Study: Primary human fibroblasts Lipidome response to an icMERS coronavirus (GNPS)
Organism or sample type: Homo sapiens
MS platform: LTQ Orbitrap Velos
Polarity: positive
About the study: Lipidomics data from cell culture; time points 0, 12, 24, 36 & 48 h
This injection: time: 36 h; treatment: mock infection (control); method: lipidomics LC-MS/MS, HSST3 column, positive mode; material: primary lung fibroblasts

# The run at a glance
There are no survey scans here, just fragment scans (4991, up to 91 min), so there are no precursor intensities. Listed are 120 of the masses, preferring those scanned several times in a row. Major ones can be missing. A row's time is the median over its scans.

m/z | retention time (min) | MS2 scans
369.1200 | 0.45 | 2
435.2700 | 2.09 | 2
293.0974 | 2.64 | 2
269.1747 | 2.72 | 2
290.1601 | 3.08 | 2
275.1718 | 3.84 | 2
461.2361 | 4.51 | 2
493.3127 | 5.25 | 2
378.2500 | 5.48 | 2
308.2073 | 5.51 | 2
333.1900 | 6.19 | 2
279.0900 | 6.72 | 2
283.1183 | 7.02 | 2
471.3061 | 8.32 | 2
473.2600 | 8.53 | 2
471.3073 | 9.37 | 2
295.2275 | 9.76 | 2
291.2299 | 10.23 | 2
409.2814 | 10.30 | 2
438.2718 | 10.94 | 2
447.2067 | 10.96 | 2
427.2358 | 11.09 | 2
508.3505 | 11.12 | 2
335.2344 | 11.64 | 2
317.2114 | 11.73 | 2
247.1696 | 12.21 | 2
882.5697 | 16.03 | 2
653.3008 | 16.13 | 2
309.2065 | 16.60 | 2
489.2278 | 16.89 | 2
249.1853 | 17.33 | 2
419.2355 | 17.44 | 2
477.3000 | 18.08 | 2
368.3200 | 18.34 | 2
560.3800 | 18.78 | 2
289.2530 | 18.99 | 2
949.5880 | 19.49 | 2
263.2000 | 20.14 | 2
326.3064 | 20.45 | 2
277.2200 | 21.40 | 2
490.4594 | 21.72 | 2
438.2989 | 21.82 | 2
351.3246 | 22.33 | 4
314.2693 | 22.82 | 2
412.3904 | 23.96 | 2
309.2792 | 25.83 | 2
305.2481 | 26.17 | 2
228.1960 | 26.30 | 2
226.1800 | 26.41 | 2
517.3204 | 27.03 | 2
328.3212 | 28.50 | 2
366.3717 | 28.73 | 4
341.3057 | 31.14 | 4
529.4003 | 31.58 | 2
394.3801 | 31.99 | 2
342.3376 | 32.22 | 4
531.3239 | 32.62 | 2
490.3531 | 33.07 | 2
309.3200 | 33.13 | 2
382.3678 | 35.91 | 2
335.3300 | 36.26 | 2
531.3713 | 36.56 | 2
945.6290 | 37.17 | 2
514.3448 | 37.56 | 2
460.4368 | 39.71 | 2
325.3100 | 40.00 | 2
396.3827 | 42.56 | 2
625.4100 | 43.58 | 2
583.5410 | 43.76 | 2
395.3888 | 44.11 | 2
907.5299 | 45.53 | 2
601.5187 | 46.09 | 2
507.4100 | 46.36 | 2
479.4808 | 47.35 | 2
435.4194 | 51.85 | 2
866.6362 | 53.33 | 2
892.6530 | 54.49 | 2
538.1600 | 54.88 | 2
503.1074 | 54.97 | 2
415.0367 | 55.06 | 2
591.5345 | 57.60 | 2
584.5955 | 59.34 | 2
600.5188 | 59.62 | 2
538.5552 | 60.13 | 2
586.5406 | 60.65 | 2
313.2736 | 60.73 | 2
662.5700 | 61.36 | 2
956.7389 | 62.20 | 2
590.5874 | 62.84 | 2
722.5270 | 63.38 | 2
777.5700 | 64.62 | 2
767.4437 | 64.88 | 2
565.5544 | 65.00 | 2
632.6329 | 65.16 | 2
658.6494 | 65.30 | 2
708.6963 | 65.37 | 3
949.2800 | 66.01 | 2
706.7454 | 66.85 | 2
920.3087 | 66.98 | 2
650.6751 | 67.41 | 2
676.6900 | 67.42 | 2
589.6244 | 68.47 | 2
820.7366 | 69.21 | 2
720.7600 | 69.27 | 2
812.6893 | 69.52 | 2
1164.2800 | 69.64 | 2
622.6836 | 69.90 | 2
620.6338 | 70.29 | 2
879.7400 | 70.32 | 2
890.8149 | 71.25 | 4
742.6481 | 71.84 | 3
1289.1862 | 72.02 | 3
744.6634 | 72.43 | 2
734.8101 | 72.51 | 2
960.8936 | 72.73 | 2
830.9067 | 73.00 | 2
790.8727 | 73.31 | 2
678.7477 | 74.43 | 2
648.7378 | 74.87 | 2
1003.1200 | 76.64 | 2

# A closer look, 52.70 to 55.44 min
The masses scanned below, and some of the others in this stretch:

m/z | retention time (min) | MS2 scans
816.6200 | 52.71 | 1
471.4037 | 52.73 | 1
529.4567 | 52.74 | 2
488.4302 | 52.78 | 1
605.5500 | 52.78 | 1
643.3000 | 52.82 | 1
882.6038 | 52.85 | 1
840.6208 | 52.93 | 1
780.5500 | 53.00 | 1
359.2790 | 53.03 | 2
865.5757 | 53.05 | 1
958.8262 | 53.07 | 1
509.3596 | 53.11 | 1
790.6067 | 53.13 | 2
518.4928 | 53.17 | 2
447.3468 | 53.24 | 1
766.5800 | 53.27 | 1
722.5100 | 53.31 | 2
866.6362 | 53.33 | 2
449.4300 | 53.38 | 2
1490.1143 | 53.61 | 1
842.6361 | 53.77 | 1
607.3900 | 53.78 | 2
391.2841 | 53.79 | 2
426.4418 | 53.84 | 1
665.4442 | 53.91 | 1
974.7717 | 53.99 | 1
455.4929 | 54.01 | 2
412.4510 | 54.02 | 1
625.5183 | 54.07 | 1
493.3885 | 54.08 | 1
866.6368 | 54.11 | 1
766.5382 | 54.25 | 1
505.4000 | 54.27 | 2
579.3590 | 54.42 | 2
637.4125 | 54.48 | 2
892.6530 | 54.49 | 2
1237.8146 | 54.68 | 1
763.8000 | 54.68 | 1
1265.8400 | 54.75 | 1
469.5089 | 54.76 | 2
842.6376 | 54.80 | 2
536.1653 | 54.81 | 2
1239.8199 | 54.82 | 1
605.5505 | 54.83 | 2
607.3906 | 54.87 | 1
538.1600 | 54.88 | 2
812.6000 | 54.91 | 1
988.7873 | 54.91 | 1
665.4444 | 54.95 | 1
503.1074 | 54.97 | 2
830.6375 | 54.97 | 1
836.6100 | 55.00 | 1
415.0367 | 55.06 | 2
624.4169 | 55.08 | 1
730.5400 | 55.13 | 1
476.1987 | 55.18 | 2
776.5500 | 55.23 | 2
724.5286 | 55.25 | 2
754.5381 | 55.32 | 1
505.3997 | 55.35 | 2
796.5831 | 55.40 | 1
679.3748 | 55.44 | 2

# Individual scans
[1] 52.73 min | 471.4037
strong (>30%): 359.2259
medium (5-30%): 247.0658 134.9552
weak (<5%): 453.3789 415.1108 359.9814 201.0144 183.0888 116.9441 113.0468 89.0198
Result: Ion formula probably C28H55O5+. This scan alone may not settle the call. Some main peaks are unassigned, so the spectrum may be mixed.

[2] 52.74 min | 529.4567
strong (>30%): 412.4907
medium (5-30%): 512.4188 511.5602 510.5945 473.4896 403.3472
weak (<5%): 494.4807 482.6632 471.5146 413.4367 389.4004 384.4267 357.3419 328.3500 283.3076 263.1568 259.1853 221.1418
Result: Ion formula probably C30H61N2O5+. This ion alone may not settle the call. Some main peaks are unassigned, so the spectrum may be mixed.

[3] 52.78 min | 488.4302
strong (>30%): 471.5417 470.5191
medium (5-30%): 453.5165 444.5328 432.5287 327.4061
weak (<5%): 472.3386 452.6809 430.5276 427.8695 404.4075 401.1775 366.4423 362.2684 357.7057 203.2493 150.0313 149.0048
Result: Ion formula probably C28H58NO5+. This scan alone may not settle the call. Some main peaks are unassigned, so the spectrum may be mixed.

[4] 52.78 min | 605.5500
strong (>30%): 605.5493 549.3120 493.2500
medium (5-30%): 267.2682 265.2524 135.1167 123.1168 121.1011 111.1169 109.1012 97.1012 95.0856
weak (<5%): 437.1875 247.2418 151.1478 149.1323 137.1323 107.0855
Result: Ion formula probably C39H73O4+.

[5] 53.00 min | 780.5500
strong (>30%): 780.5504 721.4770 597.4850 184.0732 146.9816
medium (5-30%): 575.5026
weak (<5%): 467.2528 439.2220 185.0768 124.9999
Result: Ion formula C42H80NNaO8P+; adduct and structure open. (p = 0.99). Likely class: Glycerophospholipids.
Peak assignments:
146.9816 C2H5NaO4P+
721.4770 C39H71NaO8P+ loss of C3H9N
780.5504 C42H80NNaO8P+ (precursor)

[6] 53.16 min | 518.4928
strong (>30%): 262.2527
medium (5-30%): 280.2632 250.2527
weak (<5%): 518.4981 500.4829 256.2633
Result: Ion formula C34H64NO2+; adduct and structure open. (p = 1.00). Likely class: Sphingolipids.
Peak assignments:
250.2527 C17H32N+
262.2527 C18H32N+
280.2632 C18H34NO+
518.4981 C34H64NO2+ (precursor)

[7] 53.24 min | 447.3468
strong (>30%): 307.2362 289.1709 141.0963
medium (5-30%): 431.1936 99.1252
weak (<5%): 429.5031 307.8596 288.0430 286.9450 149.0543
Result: Ion formula probably C28H47O4+. This scan alone may not settle the call. Some main peaks are unassigned, so the spectrum may be mixed.

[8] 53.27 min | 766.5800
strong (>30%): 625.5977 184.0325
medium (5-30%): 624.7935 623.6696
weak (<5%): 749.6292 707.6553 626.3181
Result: Ion formula probably C44H81NO7P+. This scan alone may not settle the call.

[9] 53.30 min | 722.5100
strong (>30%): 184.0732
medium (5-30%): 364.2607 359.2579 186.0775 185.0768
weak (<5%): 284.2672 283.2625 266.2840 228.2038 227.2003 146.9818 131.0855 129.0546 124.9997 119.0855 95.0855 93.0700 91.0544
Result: Ion formula C41H73NO7P+; adduct and structure open. (p = 0.99). Likely class: Glycerophospholipids.
Peak assignments:
184.0732 C5H15NO4P+
266.2840 C18H36N+
359.2579 C23H35O3+

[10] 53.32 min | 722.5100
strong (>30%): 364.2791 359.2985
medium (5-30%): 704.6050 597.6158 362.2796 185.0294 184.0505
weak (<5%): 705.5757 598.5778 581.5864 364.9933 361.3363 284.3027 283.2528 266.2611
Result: Ion formula C41H73NO7P+; adduct and structure open. This scan alone may not settle the call.

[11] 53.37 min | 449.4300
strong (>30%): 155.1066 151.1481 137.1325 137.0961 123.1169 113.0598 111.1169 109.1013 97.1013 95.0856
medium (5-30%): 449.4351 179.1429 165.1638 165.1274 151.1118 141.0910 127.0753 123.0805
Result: By mass alone: 165.1638 C12H21+, 151.1481 C11H19+, 137.1325 C10H17+, 123.1169 C9H15+, 111.1169 C8H15+, 109.1013 C8H13+, 97.1013 C7H13+, 95.0856 C7H11+.

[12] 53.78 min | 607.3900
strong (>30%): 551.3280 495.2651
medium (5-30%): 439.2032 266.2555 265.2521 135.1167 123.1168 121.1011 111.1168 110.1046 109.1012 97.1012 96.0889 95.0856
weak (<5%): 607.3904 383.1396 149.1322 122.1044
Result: Likely formula C38H55O4P ([M+H]+, ion C38H56O4P+). (p = 0.81).
Peak assignments:
95.0856 C7H11+
97.1012 C7H13+
109.1012 C8H13+
111.1168 C8H15+
121.1011 C9H13+
123.1168 C9H15+
135.1167 C10H15+
149.1322 C11H17+
265.2521 C18H33O+
383.1396 C22H24O4P+
439.2032 C26H32O4P+
495.2651 C30H40O4P+
551.3280 C34H48O4P+ loss of C4H8
607.3904 C38H56O4P+ (precursor)
Structure candidates for C38H55O4P [M+H]+, most likely first:
0.15 CC(C)(C)c1ccc(OP(=O)(Oc2ccc(C(C)(C)C)cc2C(C)(C)C)Oc2ccc(C(C)(C)C)cc2C(C)(C)C)cc1 (in silico)
0.06 (2-tert-butylphenyl) bis(2,4-ditert-butylphenyl) phosphate, CC(C)(C)c1ccc(OP(=O)(Oc2ccccc2C(C)(C)C)Oc2ccc(C(C)(C)C)cc2C(C)(C)C)c(C(C)(C)C)c1
0.79 other

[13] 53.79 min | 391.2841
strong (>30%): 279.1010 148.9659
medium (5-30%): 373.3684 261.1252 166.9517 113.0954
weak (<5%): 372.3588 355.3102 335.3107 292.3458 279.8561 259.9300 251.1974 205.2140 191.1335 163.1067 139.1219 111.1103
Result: Ion formula probably C24H39O4+.

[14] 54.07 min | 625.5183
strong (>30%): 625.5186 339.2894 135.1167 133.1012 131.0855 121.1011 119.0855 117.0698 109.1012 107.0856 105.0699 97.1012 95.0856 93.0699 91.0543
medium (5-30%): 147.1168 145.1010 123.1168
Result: Likely formula C41H70O5 ([M+H-H2O]+, ion C41H69O4+). (p = 0.98). Likely class: Glycerolipids.
Peak assignments:
91.0543 C7H7+
93.0699 C7H9+
95.0856 C7H11+
97.1012 C7H13+
105.0699 C8H9+
107.0856 C8H11+
109.1012 C8H13+
117.0698 C9H9+
119.0855 C9H11+
121.1011 C9H13+
123.1168 C9H15+
131.0855 C10H11+
133.1012 C10H13+
135.1167 C10H15+
145.1010 C11H13+
147.1168 C11H15+
339.2894 C21H39O3+
625.5186 C41H69O4+ (precursor)

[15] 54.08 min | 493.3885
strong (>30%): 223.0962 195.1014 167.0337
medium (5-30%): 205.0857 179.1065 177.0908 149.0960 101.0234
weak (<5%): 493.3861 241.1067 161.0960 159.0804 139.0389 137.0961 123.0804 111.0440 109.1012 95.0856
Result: Ion formula probably C30H53O5+. (p = 0.84).
Peak assignments:
101.0234 C4H5O3+
139.0389 C7H7O3+
149.0960 C10H13O+
167.0337 C8H7O4+
177.0908 C11H13O2+
179.1065 C11H15O2+
195.1014 C11H15O3+
205.0857 C12H13O3+
223.0962 C12H15O4+
493.3861 C30H53O5+ (precursor)

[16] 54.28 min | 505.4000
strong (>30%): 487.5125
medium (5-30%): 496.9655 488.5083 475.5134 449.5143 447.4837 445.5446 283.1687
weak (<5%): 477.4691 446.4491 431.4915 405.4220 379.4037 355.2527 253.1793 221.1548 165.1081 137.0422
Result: Ion formula probably C30H53N2O4+. This scan alone may not settle the call.

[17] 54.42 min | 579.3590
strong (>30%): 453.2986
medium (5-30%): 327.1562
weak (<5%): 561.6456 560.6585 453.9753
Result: Ion formula probably C36H52O4P+. This scan alone may not settle the call.

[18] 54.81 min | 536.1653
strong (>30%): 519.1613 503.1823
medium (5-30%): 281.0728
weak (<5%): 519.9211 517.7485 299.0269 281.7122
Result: Likely siloxane background ion. This scan alone may not settle the call. (p = 0.93)

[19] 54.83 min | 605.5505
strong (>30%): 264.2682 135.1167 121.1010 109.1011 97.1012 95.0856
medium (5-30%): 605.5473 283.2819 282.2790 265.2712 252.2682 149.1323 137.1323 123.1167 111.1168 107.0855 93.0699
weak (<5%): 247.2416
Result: Likely formula C39H74O5 ([M+H-H2O]+, ion C39H73O4+). (p = 0.91). Likely class: Glycerolipids.
Peak assignments:
93.0699 C7H9+
95.0856 C7H11+
97.1012 C7H13+
107.0855 C8H11+
109.1011 C8H13+
111.1168 C8H15+
121.1010 C9H13+
123.1167 C9H15+
135.1167 C10H15+
137.1323 C10H17+
149.1323 C11H17+
247.2416 C18H31+
605.5473 C39H73O4+ (precursor)

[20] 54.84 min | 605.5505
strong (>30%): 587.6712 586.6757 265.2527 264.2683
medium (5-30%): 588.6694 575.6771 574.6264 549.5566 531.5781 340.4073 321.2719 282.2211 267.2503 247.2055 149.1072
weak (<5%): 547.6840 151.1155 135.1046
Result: Ion formula probably C39H73O4+.

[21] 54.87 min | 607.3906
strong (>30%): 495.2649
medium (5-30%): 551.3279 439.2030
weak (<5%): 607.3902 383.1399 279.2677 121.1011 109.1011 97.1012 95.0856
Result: Likely formula C38H55O4P ([M+H]+, ion C38H56O4P+). (p = 0.87). Likely class: Organic phosphoric acids and derivatives.
Peak assignments:
439.2030 C26H32O4P+
495.2649 C30H40O4P+
551.3279 C34H48O4P+ loss of C4H8
607.3902 C38H56O4P+ (precursor)
Structure candidates for C38H55O4P [M+H]+, most likely first:
0.16 CC(C)(C)c1ccc(OP(=O)(Oc2ccc(C(C)(C)C)cc2C(C)(C)C)Oc2ccc(C(C)(C)C)cc2C(C)(C)C)cc1 (in silico)
0.04 (2-tert-butylphenyl) bis(2,4-ditert-butylphenyl) phosphate, CC(C)(C)c1ccc(OP(=O)(Oc2ccccc2C(C)(C)C)Oc2ccc(C(C)(C)C)cc2C(C)(C)C)c(C(C)(C)C)c1
0.80 other

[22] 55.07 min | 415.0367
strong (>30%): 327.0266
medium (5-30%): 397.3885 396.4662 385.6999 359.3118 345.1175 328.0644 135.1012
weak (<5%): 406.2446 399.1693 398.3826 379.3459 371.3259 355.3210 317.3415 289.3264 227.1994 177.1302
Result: Likely inorganic or metal-containing ion. This scan alone may not settle the call. (p = 0.78)

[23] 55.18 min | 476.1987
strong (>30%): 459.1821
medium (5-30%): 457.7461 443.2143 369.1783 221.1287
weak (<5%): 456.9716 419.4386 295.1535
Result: Likely siloxane background ion. This scan alone may not settle the call. (p = 0.93)

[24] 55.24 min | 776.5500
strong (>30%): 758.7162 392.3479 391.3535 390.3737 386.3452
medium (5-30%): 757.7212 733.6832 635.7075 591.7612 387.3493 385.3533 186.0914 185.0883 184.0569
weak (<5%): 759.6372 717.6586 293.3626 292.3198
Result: Ion formula probably C45H77NO7P+. The selected precursor is its M+2 isotope peak.

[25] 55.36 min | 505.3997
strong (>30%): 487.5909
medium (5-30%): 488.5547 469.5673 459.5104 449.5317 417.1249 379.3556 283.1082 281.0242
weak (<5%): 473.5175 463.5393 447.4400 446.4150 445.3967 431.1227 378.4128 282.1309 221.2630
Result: Likely siloxane background ion. This scan alone may not settle the call. (p = 0.90)

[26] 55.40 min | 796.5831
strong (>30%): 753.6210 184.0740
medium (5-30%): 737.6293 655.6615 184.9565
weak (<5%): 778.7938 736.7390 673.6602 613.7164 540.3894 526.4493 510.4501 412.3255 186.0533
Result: Ion formula C45H83NO8P+; adduct and structure open. (p = 0.99). Likely class: Glycerophospholipids.
Peak assignments:
184.0740 C5H15NO4P+

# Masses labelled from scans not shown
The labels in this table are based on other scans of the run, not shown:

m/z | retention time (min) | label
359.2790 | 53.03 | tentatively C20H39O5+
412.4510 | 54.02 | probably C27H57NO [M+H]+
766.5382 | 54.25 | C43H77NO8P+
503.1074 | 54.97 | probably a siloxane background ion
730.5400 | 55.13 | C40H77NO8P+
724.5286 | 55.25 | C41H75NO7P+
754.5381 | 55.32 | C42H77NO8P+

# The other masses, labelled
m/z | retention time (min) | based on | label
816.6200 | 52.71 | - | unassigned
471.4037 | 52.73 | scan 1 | tentatively C28H55O5+ (the spectrum may be mixed)
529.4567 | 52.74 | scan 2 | tentatively C30H61N2O5+ (the spectrum may be mixed)
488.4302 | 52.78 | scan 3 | tentatively C28H58NO5+ (the spectrum may be mixed)
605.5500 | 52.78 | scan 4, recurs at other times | tentatively C39H73O4+ (perhaps background, or a peak's tail)
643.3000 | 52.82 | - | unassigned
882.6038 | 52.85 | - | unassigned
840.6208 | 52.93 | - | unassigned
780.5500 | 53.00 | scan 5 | C42H80NNaO8P+
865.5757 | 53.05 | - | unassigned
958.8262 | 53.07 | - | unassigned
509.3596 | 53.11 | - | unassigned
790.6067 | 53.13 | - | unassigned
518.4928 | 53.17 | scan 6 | C34H64NO2+
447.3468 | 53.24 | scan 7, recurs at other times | tentatively C28H47O4+ (the spectrum may be mixed) (perhaps background, or a peak's tail)
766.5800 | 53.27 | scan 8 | tentatively C44H81NO7P+
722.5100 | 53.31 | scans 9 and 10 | C41H73NO7P+
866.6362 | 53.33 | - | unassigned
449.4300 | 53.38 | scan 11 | unassigned
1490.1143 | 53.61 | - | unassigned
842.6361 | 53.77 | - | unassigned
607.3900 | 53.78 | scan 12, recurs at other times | probably C38H55O4P [M+H]+ (perhaps background, or a peak's tail)
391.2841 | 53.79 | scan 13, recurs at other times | tentatively C24H39O4+ (perhaps background, or a peak's tail)
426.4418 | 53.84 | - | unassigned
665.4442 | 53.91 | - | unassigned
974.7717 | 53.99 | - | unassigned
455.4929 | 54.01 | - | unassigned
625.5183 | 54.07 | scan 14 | probably C41H70O5 [M+H-H2O]+
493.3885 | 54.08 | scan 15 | tentatively C30H53O5+
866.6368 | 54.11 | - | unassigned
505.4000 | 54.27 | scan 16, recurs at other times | tentatively C30H53N2O4+ (perhaps background, or a peak's tail)
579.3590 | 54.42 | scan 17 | tentatively C36H52O4P+
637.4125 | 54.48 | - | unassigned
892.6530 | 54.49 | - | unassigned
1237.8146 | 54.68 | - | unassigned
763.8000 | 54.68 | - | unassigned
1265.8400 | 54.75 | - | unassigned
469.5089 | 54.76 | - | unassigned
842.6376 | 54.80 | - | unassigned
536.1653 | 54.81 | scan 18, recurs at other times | probably a siloxane background ion (perhaps background, or a peak's tail)
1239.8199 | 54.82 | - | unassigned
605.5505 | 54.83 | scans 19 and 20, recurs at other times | probably C39H74O5 [M+H-H2O]+ (perhaps background, or a peak's tail)
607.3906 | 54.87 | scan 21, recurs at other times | probably C38H55O4P [M+H]+ (perhaps background, or a peak's tail)
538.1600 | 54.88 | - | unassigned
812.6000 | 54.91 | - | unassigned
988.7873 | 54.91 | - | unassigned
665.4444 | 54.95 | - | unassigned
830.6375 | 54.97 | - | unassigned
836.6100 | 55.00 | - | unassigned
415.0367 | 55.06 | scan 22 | probably an inorganic or metal-containing ion
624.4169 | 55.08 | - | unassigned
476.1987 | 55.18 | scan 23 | probably a siloxane background ion
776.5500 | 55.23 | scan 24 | perhaps an isotope peak of C45H77NO7P+
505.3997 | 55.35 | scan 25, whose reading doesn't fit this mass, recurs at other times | unassigned (perhaps background, or a peak's tail)
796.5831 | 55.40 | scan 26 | C45H83NO8P+
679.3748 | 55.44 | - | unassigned